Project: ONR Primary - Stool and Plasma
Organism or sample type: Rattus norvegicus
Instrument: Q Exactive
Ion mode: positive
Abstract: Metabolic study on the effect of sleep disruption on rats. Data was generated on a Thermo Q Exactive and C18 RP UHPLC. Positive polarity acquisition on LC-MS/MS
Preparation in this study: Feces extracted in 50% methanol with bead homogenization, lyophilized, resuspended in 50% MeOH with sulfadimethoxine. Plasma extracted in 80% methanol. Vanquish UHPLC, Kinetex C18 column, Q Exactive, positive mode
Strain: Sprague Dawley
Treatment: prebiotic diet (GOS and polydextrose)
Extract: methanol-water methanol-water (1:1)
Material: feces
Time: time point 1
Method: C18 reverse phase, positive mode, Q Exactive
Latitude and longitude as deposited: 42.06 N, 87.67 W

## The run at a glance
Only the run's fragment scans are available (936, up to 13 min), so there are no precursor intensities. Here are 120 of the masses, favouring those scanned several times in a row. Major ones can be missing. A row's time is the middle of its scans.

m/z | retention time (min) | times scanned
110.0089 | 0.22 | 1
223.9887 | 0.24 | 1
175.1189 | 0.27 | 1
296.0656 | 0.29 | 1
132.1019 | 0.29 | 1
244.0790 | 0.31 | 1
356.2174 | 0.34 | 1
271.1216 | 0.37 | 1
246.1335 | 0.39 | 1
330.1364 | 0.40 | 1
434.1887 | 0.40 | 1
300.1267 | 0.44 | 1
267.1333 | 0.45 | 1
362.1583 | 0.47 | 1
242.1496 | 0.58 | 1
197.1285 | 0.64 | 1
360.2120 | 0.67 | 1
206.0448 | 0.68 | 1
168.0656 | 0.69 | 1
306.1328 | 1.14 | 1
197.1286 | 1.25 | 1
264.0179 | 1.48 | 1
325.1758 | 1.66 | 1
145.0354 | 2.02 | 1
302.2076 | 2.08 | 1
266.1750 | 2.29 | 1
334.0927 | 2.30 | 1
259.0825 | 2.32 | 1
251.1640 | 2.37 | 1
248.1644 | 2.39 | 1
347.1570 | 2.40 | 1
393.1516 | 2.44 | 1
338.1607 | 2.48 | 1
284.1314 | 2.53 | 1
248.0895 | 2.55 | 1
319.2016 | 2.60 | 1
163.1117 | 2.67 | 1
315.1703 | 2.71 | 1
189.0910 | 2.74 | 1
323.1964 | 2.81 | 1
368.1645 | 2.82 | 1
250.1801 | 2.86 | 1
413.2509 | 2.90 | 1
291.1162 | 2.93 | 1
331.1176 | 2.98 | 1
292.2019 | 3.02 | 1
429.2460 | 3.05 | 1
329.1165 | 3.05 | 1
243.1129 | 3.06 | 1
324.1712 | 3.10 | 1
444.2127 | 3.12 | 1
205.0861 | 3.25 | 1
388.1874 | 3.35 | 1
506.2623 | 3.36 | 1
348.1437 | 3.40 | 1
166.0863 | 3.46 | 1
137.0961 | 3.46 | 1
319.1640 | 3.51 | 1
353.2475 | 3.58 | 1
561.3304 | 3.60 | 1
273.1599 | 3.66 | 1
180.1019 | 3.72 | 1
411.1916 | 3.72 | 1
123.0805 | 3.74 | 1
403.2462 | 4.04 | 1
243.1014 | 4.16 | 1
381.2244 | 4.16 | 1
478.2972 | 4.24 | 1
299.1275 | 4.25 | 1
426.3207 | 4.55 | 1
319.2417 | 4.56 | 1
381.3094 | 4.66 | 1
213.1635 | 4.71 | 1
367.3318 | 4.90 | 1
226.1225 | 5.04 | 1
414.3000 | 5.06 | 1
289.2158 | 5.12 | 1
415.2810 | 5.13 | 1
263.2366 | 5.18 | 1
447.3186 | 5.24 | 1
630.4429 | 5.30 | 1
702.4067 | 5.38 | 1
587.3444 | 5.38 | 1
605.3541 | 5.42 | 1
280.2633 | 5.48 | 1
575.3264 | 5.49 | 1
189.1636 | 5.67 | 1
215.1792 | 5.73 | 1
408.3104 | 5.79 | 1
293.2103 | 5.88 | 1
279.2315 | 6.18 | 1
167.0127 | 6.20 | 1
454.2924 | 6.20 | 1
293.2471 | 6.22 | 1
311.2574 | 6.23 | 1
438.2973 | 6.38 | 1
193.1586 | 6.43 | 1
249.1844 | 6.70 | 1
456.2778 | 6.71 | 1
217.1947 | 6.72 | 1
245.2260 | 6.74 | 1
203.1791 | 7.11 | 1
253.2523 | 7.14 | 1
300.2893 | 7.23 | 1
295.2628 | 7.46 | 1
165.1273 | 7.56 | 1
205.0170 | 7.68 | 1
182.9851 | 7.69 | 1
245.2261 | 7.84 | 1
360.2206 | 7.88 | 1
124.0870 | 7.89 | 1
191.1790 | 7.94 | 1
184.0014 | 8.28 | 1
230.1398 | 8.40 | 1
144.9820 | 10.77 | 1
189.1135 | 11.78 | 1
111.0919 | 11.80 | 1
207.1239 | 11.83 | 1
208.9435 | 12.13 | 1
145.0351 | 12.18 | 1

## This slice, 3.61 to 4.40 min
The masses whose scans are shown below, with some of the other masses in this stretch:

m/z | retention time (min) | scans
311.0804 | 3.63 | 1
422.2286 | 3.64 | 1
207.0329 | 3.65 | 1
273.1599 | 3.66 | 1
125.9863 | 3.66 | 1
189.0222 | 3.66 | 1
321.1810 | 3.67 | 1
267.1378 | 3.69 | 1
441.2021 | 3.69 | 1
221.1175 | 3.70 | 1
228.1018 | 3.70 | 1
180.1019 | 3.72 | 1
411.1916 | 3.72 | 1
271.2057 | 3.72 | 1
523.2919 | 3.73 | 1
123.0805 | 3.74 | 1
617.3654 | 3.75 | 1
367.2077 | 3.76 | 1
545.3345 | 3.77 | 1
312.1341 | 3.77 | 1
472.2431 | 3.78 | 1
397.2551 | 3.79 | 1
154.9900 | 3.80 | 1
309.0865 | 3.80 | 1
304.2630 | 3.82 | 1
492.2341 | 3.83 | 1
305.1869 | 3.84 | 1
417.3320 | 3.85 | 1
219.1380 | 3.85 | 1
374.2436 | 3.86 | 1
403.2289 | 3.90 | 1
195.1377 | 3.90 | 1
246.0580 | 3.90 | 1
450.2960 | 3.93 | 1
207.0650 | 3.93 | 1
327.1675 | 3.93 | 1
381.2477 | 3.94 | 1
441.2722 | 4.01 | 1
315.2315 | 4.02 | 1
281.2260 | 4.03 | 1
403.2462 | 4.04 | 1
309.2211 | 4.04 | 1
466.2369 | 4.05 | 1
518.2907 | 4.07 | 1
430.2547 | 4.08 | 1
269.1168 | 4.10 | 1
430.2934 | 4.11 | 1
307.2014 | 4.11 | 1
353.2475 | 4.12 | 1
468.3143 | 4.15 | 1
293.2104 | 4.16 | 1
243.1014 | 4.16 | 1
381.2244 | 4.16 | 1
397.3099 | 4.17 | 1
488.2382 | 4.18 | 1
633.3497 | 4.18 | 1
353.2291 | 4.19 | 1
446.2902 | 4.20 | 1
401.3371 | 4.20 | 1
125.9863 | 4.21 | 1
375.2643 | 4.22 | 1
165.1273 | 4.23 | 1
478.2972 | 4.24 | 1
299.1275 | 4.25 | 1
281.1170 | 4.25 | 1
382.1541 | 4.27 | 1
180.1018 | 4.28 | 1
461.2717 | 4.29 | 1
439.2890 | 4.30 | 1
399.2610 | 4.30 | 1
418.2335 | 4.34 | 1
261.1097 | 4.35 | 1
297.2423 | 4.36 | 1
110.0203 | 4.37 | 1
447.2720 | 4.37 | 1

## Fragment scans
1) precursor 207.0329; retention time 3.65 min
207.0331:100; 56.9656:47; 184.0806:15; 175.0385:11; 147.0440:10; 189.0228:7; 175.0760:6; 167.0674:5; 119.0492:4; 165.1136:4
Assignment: Reads as calcium adduct ion (CaC9H11O3+). Estimated probability 0.58.

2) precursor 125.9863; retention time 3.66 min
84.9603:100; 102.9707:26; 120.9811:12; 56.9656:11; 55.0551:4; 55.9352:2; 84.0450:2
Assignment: Reads as calcium adduct ion (CaC3H4NO2+). Estimated probability 0.65.

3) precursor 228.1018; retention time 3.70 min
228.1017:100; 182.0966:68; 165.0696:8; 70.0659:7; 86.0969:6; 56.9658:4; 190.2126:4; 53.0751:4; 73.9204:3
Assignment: C14H14NO2+; most likely C14H13NO2 as [M+H]+. No structure assigned. Estimated probability 0.71.
Peaks:
m/z 70.0659 C4H8N+
m/z 165.0696 C13H9+
m/z 182.0966 C13H12N+
m/z 228.1017 precursor

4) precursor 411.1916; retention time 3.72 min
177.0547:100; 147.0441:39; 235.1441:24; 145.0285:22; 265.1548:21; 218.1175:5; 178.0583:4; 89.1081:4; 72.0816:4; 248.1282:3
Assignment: [M+H]+ of C23H26N2O5, probably COc1cc(C=CC(=O)NCCCCNC(=O)C=Cc2ccc(O)cc2)ccc1O. Estimated probability 0.73. Likely class: Cinnamic acids and derivatives.
Peaks:
m/z 89.1081 C4H13N2+
m/z 145.0285 C9H5O2+
m/z 147.0441 C9H7O2+ coumaroyl acylium
m/z 177.0547 C10H9O3+ feruloyl acylium
m/z 218.1175 C13H16NO2+ (piece *CCCCNC(=O)C=Cc1ccc(O)cc1)
m/z 235.1441 C13H19N2O2+ (piece *NCCCCNC(=O)C=Cc1ccc(O)cc1)
m/z 265.1548 C14H21N2O3+
Ranked candidates for C23H26N2O5 [M+H]+:
COc1cc(C=CC(=O)NCCCCNC(=O)C=Cc2ccc(O)cc2)ccc1O: 0.73
Coumaroyl feruloylputrescine, COc1cc(C=CC(=O)N(CCCCN)C(=O)C=Cc2ccc(O)cc2)ccc1O: 0.04
not listed: 0.23

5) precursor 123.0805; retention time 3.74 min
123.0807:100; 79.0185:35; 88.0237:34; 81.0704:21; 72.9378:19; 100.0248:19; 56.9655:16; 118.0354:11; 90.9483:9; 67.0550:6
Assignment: C8H11O+; most likely C8H10O as [M+H]+. No structure assigned.

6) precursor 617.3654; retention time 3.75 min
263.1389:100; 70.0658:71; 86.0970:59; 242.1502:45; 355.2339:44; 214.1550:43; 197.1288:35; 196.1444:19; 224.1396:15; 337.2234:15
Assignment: C31H49N6O7+; most likely C31H48N6O7 as [M+H]+. No structure assigned. Estimated probability 0.92. Likely class: Polypeptides.
Peaks:
m/z 70.0658 C4H8N+
m/z 86.0970 C5H12N+
m/z 196.1444 C10H18N3O+
m/z 197.1288 C10H17N2O2+
m/z 214.1550 C10H20N3O2+
m/z 224.1396 C11H18N3O2+
m/z 242.1502 C11H20N3O3+
m/z 263.1389 C14H19N2O3+
m/z 355.2339 C17H31N4O4+

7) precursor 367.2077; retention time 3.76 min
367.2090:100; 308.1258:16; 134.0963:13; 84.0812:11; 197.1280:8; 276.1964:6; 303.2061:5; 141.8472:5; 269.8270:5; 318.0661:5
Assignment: Small ions: 134.0963 C9H12N+, 84.0812 C5H10N+.

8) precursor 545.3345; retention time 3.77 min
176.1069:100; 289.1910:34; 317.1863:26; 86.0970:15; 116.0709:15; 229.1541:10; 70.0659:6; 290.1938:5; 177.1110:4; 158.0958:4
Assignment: C29H45N4O6+; most likely C29H44N4O6 as [M+H]+. No structure assigned. Estimated probability 0.79.
Peaks:
m/z 70.0659 C4H8N+
m/z 86.0970 C5H12N+
m/z 116.0709 C5H10NO2+
m/z 158.0958 C11H12N+
m/z 176.1069 C11H14NO+
m/z 289.1910 C17H25N2O2+
m/z 317.1863 C18H25N2O3+

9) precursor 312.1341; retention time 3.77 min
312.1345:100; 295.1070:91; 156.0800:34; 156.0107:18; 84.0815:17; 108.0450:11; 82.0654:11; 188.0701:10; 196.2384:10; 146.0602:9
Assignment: Small ions: 108.0450 C6H6NO+, 84.0815 C5H10N+, 82.0654 C5H8N+.

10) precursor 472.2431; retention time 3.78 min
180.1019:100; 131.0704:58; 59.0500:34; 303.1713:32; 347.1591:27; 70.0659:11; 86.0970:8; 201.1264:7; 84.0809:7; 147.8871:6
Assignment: Best ion formula, uncertain: C25H34N3O6+. This spectrum alone may not be enough to confirm it. Estimated probability 0.64.
Peaks:
m/z 59.0500 C3H7O+
m/z 70.0659 C4H8N+
m/z 84.0809 C5H10N+
m/z 86.0970 C5H12N+
m/z 131.0704 C6H11O3+
m/z 180.1019 C10H14NO2+
m/z 303.1713 C17H23N2O3+
Ranked candidates for C25H33N3O6 [M+H]+:
O=C(C=Cc1ccc(O)c(O)c1)NCCCCNCCCNC(=O)CCc1ccc(O)c(O)c1: 0.10
NCCCCN(CCCNC(=O)CCc1ccc(O)c(O)c1)C(=O)C=Cc1ccc(O)c(O)c1 (in silico): 0.03
not listed: 0.87

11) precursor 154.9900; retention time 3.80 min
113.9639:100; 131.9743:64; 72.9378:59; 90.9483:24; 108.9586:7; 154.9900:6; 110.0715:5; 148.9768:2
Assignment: Reads as inorganic or metal-containing ion. Estimated probability 0.80.

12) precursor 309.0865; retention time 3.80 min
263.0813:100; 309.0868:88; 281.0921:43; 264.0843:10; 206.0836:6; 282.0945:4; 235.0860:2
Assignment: [M+H]+ of C17H12N2O4, probably Flazin, O=C(O)c1cc2c([nH]c3ccccc32)c(-c2ccc(CO)o2)n1. Estimated probability 0.75.
Peaks:
m/z 263.0813 C16H11N2O2+
m/z 281.0921 C16H13N2O3+
m/z 309.0868 precursor
Ranked candidates for C17H12N2O4 [M+H]+:
Flazin, O=C(O)c1cc2c([nH]c3ccccc32)c(-c2ccc(CO)o2)n1: 0.75
not listed: 0.25

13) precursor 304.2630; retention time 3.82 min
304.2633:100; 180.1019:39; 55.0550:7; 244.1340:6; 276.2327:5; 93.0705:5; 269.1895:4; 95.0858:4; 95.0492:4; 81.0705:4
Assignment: Best ion formula, uncertain: C20H34NO+. This scan alone may not settle the call.

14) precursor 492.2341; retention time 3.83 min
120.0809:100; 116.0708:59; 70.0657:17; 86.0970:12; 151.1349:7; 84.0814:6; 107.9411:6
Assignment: Ion formula C24H34N3O8+; adduct and structure open. Estimated probability 0.99. Likely class: Carboxylic acids and derivatives.
Peaks:
m/z 70.0657 C4H8N+
m/z 84.0814 C5H10N+
m/z 86.0970 C5H12N+
m/z 116.0708 C5H10NO2+
m/z 120.0809 C8H10N+

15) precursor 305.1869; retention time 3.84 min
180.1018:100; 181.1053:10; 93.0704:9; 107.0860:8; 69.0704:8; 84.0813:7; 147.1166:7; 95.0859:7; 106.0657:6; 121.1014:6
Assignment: Small ions: 147.1166 C11H15+, 121.1014 C9H13+, 107.0860 C8H11+, 106.0657 C7H8N+, 95.0859 C7H11+, 93.0704 C7H9+, 84.0813 C5H10N+, 69.0704 C5H9+.

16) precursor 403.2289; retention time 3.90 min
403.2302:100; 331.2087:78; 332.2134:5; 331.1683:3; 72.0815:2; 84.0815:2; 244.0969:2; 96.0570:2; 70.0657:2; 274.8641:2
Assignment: C18H36NaO8+; most likely C18H36O8 as [M+Na]+. No structure assigned. This scan alone may not settle the call. Estimated probability 0.87.
Peaks:
m/z 331.2087 C15H32NaO6+
m/z 403.2302 precursor
Ranked candidates for C18H36O8 [M+Na]+:
CCC(C)COCCOCCOCCOCCOCCOCCC(=O)O: 0.27
CCCCCOCCOCCOCCOCCOCCOCCC(=O)O: 0.24
not listed: 0.49

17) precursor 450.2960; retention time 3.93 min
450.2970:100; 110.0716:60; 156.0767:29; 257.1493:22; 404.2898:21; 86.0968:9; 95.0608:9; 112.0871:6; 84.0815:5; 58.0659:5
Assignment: C24H40N3O5+; most likely C24H39N3O5 as [M+H]+. No structure assigned. Estimated probability 0.82. Likely class: Carboxylic acids and derivatives.
Peaks:
m/z 58.0659 C3H8N+
m/z 84.0815 C5H10N+
m/z 86.0968 C5H12N+
m/z 95.0608 C5H7N2+
m/z 110.0716 C5H8N3+
m/z 112.0871 C5H10N3+
m/z 156.0767 C6H10N3O2+
m/z 257.1493 C12H21N2O4+
m/z 450.2970 precursor

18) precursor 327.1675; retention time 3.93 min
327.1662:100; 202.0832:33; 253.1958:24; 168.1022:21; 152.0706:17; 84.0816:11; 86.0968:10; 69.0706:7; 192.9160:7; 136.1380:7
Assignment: Small ions: 152.0706 C8H10NO2+, 86.0968 C5H12N+.

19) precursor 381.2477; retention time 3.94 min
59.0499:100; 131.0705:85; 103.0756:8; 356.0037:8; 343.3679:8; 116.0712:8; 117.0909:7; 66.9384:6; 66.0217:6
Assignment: Comes out with scan 16, and the two masses fit one molecule, C18H36O8, as [M+Na]+ there and [M+H]+ here. The ion is then C18H37O8+.
Peaks:
m/z 59.0499 C3H7O+
m/z 103.0756 C5H11O2+
m/z 117.0909 C6H13O2+
m/z 131.0705 C6H11O3+
Ranked candidates for C18H36O8 [M+H]+:
CC(O)COC(C)COC(C)COC(C)COC(C)COC(C)C(=O)O (in silico): 0.18
CC(O)COC(C)COC(C)COC(C)C(=O)OC(C)COC(C)CO: 0.05
CC(O)COC(C)COC(C)COC(C)COC(C)COCCC(=O)O: 0.03
not listed: 0.74

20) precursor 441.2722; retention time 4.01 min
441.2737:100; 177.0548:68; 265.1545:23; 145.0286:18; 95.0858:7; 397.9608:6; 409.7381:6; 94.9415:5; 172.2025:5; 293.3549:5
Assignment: Best ion formula, uncertain: C24H38N2NaO4+. This scan alone may not settle the call. Estimated probability 0.73.
Peaks:
m/z 95.0858 C7H11+
m/z 145.0286 C9H5O2+
m/z 177.0548 C10H9O3+
m/z 265.1545 C14H21N2O3+
m/z 441.2737 precursor
Ranked candidates for C24H38N2O4 [M+Na]+:
CCCCCCCCCC(=O)NCCCCNC(=O)C=Cc1ccc(O)c(OC)c1 (in silico): 0.12
not listed: 0.88

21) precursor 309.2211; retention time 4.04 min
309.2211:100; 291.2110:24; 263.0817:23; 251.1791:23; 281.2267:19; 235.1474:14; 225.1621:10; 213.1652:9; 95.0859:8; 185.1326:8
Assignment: Precursor loses H2O to 291.2110, CO to 281.2267. Small ions: 95.0859 C7H11+.

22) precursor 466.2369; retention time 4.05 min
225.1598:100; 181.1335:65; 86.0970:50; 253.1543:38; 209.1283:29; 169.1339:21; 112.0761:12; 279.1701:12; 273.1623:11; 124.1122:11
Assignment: Small ions: 169.1339 C9H17N2O+, 124.1122 C8H14N+, 112.0761 C6H10NO+, 86.0970 C5H12N+. Candidate ion formulas, none certain: C23H36N3O5S+ 0.27.

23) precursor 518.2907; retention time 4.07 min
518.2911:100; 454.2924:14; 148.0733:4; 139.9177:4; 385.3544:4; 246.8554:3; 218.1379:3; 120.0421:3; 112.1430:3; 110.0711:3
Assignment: Best ion formula, uncertain: C27H45NNaO5S+. This scan alone may not settle the call. Estimated probability 0.69.
Peaks:
m/z 120.0421 C5H7NNaO+
m/z 148.0733 C7H11NNaO+
m/z 454.2924 C26H41NNaO4+
m/z 518.2911 precursor

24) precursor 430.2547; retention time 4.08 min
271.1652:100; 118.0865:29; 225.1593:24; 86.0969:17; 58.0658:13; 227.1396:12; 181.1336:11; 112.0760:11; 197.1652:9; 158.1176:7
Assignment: Candidate ion formulas, none certain: C20H36N3O7+ 0.50. Top candidate: [M+H]+ of C20H35N3O7. Assuming C20H36N3O7+: fragment formulas: 271.1652 C13H23N2O4+, 227.1396 C11H19N2O3+, 225.1593 C12H21N2O2+, 197.1652 C11H21N2O+, 181.1336 C10H17N2O+, 158.1176 C8H16NO2+, 118.0865 C5H12NO2+, 112.0760 C6H10NO+, 86.0969 C5H12N+, 58.0658 C3H8N+.

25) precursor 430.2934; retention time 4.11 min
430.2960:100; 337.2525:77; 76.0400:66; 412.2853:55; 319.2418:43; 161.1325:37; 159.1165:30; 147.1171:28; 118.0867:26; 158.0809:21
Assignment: Ion formula C26H40NO4+; adduct and structure open. Estimated probability 1.00. Likely class: Steroids and steroid derivatives.
Peaks:
m/z 76.0400 C2H6NO2+
m/z 118.0867 C5H12NO2+
m/z 147.1171 C11H15+
m/z 158.0809 C7H12NO3+
m/z 159.1165 C12H15+
m/z 161.1325 C12H17+
m/z 319.2418 C24H31+
m/z 337.2525 C24H33O+
m/z 412.2853 C26H38NO3+
m/z 430.2960 precursor

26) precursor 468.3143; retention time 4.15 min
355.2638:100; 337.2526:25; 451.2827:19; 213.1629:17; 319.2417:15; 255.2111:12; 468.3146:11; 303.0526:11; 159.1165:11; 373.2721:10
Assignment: C26H46NO4S+; most likely C26H42O4S as [M+NH4]+. No structure assigned. Estimated probability 0.73.
Peaks:
m/z 159.1165 C12H15+
m/z 255.2111 C19H27+
m/z 319.2417 C24H31+
m/z 337.2526 C24H33O+
m/z 355.2638 C24H35O2+
m/z 468.3146 precursor

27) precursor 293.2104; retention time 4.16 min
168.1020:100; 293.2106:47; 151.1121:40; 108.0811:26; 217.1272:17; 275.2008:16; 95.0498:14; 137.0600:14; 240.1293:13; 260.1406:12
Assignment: Ion formula C18H29O3+; adduct and structure open. This scan alone may not settle the call. Some main peaks are unassigned, so the spectrum may be mixed.

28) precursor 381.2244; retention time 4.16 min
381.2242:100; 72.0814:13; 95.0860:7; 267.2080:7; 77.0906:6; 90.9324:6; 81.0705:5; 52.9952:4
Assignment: Best ion formula, uncertain: C19H34NaO6+. Another ion of the same compound would help confirm this.

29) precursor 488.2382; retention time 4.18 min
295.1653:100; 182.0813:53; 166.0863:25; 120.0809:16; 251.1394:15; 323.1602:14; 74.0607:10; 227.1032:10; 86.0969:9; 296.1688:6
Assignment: Small ions: 120.0809 C8H10N+, 86.0969 C5H12N+, 74.0607 C3H8NO+. Candidate ion formulas, none certain: C25H34N3O7+ 0.34.

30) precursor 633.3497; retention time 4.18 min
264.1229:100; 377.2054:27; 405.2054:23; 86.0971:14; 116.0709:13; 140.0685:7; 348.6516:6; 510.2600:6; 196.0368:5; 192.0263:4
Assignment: Small ions: 116.0709 C5H10NO2+, 86.0971 C5H12N+. Candidate ion formulas, none certain: C35H50N2NaO7+ 0.09.

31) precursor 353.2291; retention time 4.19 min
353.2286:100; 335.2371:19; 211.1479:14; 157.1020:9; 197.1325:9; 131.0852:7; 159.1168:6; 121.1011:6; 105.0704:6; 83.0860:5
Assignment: Small ions: 159.1168 C12H15+, 157.1020 C12H13+, 131.0852 C10H11+, 121.1011 C9H13+, 105.0704 C8H9+, 83.0860 C6H11+.

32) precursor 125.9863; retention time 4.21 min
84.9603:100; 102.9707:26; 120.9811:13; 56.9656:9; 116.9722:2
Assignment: Reads as calcium adduct ion (CaC3H4NO2+). Estimated probability 0.65.

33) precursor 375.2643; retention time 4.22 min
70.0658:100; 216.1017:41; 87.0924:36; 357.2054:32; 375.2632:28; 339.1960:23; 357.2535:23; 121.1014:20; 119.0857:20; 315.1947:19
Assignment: Best ion formula, uncertain: C22H35N2O3+. Another ion of the same compound would help confirm this. Estimated probability 0.50.
Peaks:
m/z 70.0658 C4H8N+
m/z 87.0924 C4H11N2+
m/z 119.0857 C9H11+
m/z 121.1014 C9H13+
m/z 216.1017 C13H14NO2+
m/z 357.2535 C22H33N2O2+
m/z 375.2632 precursor

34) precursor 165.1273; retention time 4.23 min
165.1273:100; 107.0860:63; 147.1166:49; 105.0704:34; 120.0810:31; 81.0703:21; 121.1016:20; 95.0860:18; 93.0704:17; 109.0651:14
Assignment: Precursor loses H2O to 147.1166, C4H8 to 109.0651. Candidate ion formulas, none certain: C11H17O+ 0.97. Assuming C11H17O+: fragments: 147.1166 C11H15+, 121.1016 C9H13+, 109.0651 C7H9O+, 107.0860 C8H11+, 105.0704 C8H9+, 95.0860 C7H11+, 93.0704 C7H9+, 81.0703 C6H9+.

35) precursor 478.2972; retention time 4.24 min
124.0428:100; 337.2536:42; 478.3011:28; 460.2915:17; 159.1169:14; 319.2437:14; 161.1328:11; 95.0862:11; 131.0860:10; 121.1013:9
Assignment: Best ion formula, uncertain: C27H44NO4S+. This scan alone may not settle the call. Estimated probability 0.82.
Peaks:
m/z 95.0862 C7H11+
m/z 121.1013 C9H13+
m/z 124.0428 C3H10NO2S+
m/z 131.0860 C10H11+
m/z 159.1169 C12H15+
m/z 161.1328 C12H17+
m/z 319.2437 C24H31+
m/z 337.2536 C24H33O+
m/z 478.3011 precursor

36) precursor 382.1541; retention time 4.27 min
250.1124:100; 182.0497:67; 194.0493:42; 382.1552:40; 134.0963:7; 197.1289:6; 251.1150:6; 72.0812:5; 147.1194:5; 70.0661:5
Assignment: [M+H]+ of C16H23N5O4S, probably CSc1nc(NCC=C(C)C)c2ncn(C3OC(CO)C(O)C3O)c2n1. Estimated probability 0.74. Likely class: Purine nucleosides.
Peaks:
m/z 70.0661 C4H8N+
m/z 72.0812 C4H10N+
m/z 134.0963 C9H12N+
m/z 182.0497 C6H8N5S+
m/z 197.1289 C10H17N2O2+
m/z 250.1124 C11H16N5S+ (piece *n1cnc2c(NCC=C(C)C)nc(SC)nc21)
m/z 382.1552 precursor
Ranked candidates for C16H23N5O4S [M+H]+:
CSc1nc(NCC=C(C)C)c2ncn(C3OC(CO)C(O)C3O)c2n1: 0.74
not listed: 0.26

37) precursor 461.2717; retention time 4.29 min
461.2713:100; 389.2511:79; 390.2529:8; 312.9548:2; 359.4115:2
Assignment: C21H42NaO9+; most likely C21H42O9 as [M+Na]+. No structure assigned. Estimated probability 0.78.
Peaks:
m/z 389.2511 C18H38NaO7+
m/z 461.2713 precursor
Ranked candidates for C21H42O9 [M+Na]+:
CC(O)COC(C)COC(C)COC(C)COC(C)COC(C)COCCC(=O)O: 0.24
CC(O)COC(C)COC(C)COC(C)COC(C)COC(C)COC(C)C(=O)O (in silico): 0.11
not listed: 0.65

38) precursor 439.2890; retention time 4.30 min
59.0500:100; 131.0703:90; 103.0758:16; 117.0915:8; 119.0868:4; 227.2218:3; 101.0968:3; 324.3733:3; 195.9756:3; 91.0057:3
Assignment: Comes out with scan 37, and together they fit one molecule, C21H42O9, as [M+Na]+ there and [M+H]+ here. So this ion is probably C21H43O9+.
Peaks:
m/z 59.0500 C3H7O+
m/z 103.0758 C5H11O2+
m/z 117.0915 C6H13O2+
m/z 131.0703 C6H11O3+
Ranked candidates for C21H42O9 [M+H]+:
CC(O)COC(C)COC(C)COC(C)COC(C)COC(C)COC(C)C(=O)O (in silico): 0.17
CC(O)COC(C)COC(C)COC(C)COC(C)COC(C)COCCC(=O)O: 0.08
not listed: 0.75

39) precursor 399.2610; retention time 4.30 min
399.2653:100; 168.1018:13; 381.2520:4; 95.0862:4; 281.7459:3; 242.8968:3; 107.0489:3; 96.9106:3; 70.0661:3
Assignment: Precursor loses H2O to 381.2520. Small ions: 95.0862 C7H11+.

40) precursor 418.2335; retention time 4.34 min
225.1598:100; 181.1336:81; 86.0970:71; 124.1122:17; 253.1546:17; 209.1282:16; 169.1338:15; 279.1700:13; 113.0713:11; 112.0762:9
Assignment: Candidate ion formulas, none certain: C22H32N3O5+ 0.68. Top candidate: [M+H]+ of C22H31N3O5. Assuming C22H32N3O5+: fragments: 279.1700 C15H23N2O3+, 253.1546 C13H21N2O3+, 225.1598 C12H21N2O2+, 209.1282 C11H17N2O2+, 181.1336 C10H17N2O+, 169.1338 C9H17N2O+, 124.1122 C8H14N+, 113.0713 C5H9N2O+, 112.0762 C6H10NO+, 86.0970 C5H12N+.

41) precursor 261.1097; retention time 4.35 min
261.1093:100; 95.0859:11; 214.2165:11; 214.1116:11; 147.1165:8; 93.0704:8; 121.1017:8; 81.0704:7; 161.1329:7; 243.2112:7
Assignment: C13H18NaO4+; most likely C13H18O4 as [M+Na]+. No structure assigned. This scan alone may not settle the call. Estimated probability 0.71.
Peaks:
m/z 81.0704 C6H9+
m/z 93.0704 C7H9+
m/z 95.0859 C7H11+
m/z 121.1017 C9H13+
m/z 147.1165 C11H15+
m/z 261.1093 precursor

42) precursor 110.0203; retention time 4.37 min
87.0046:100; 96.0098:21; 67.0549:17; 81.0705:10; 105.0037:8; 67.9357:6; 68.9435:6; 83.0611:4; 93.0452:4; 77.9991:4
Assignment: Reads as inorganic or metal-containing ion. This scan alone may not settle the call. Estimated probability 0.90.

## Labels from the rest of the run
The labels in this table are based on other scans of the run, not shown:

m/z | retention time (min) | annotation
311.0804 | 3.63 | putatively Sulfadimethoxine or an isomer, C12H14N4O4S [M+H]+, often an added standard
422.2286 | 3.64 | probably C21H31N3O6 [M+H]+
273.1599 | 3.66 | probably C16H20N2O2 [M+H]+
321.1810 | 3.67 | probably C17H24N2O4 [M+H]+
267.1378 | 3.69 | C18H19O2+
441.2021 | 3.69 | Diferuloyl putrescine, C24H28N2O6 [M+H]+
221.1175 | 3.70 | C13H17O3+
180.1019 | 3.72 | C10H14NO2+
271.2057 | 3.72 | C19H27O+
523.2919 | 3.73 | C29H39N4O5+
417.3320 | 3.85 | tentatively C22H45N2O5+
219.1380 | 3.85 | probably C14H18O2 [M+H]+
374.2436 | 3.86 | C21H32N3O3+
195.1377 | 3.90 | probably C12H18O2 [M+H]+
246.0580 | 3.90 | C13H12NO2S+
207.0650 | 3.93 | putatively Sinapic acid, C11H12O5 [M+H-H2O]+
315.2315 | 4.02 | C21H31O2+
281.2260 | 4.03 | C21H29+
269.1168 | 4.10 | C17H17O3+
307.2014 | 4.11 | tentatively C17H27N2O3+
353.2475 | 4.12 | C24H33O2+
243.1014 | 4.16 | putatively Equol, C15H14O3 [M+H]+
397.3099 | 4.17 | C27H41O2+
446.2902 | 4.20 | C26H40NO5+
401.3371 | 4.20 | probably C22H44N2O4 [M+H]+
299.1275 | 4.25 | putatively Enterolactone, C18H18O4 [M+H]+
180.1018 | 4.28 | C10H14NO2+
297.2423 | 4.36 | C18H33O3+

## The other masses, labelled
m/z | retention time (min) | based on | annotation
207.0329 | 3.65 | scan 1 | probably a calcium adduct ion
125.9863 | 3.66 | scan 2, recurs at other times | probably a calcium adduct ion (perhaps background, or a peak's tail)
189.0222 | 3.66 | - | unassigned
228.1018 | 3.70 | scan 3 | probably C14H13NO2 [M+H]+
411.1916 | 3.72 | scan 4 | likely COc1cc(C=CC(=O)NCCCCNC(=O)C=Cc2ccc(O)cc2)ccc1O, C23H26N2O5 [M+H]+
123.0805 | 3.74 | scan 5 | probably C8H10O [M+H]+
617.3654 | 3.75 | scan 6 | probably C31H48N6O7 [M+H]+
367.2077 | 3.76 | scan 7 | unassigned
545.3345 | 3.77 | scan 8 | probably C29H44N4O6 [M+H]+
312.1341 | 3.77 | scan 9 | unassigned
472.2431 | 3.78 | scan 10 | tentatively C25H34N3O6+
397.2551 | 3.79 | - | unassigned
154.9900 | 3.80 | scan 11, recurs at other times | probably an inorganic or metal-containing ion (perhaps background, or a peak's tail)
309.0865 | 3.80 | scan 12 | likely Flazin, C17H12N2O4 [M+H]+
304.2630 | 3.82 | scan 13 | tentatively C20H34NO+
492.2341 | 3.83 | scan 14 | C24H34N3O8+
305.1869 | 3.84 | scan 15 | unassigned
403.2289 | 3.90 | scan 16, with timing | probably [M+Na]+ of the molecule that gives 381.2477 (C18H36O8)
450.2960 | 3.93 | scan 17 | probably C24H39N3O5 [M+H]+
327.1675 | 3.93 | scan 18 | unassigned
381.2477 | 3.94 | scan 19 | probably C18H36O8 [M+H]+
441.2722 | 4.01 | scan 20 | tentatively C24H38N2NaO4+
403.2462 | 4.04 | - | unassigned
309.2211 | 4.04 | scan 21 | unassigned
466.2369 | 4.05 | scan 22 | unassigned
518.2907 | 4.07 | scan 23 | tentatively C27H45NNaO5S+
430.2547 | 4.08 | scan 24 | unassigned
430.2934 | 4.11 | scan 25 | C26H40NO4+
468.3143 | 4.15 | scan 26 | probably C26H42O4S [M+NH4]+
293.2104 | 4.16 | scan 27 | probably C18H29O3+ (the spectrum may be mixed)
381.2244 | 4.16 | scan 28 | tentatively C19H34NaO6+
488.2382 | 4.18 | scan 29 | unassigned
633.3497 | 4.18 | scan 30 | unassigned
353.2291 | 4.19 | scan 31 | unassigned
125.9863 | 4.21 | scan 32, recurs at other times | probably a calcium adduct ion (perhaps background, or a peak's tail)
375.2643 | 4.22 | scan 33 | tentatively C22H35N2O3+
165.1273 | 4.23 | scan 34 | unassigned
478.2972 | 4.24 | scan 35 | tentatively C27H44NO4S+
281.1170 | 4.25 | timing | probably [M+H-H2O]+ of the molecule that gives 299.1275 (putatively Enterolactone)
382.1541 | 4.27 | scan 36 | likely CSc1nc(NCC=C(C)C)c2ncn(C3OC(CO)C(O)C3O)c2n1, C16H23N5O4S [M+H]+
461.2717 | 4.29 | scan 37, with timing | probably [M+Na]+ of the molecule that gives 439.2890 (C21H42O9)
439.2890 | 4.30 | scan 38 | probably C21H42O9 [M+H]+
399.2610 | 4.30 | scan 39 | unassigned
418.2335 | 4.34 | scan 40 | unassigned
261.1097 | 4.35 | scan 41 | probably C13H18O4 [M+Na]+
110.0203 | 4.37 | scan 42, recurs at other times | probably an inorganic or metal-containing ion (perhaps background, or a peak's tail)
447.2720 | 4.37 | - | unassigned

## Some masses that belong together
- At 3.94 min, 2 masses probably come from one molecule, C18H36O8: 381.2477 [M+H]+ and 403.2289 [M+Na]+.
- At 4.25 min, 2 masses probably come from one molecule, putatively Enterolactone (C18H18O4): 299.1275 [M+H]+ and 281.1170 [M+H-H2O]+.
- At 4.30 min, 2 masses probably come from one molecule, C21H42O9: 439.2890 [M+H]+ and 461.2717 [M+Na]+.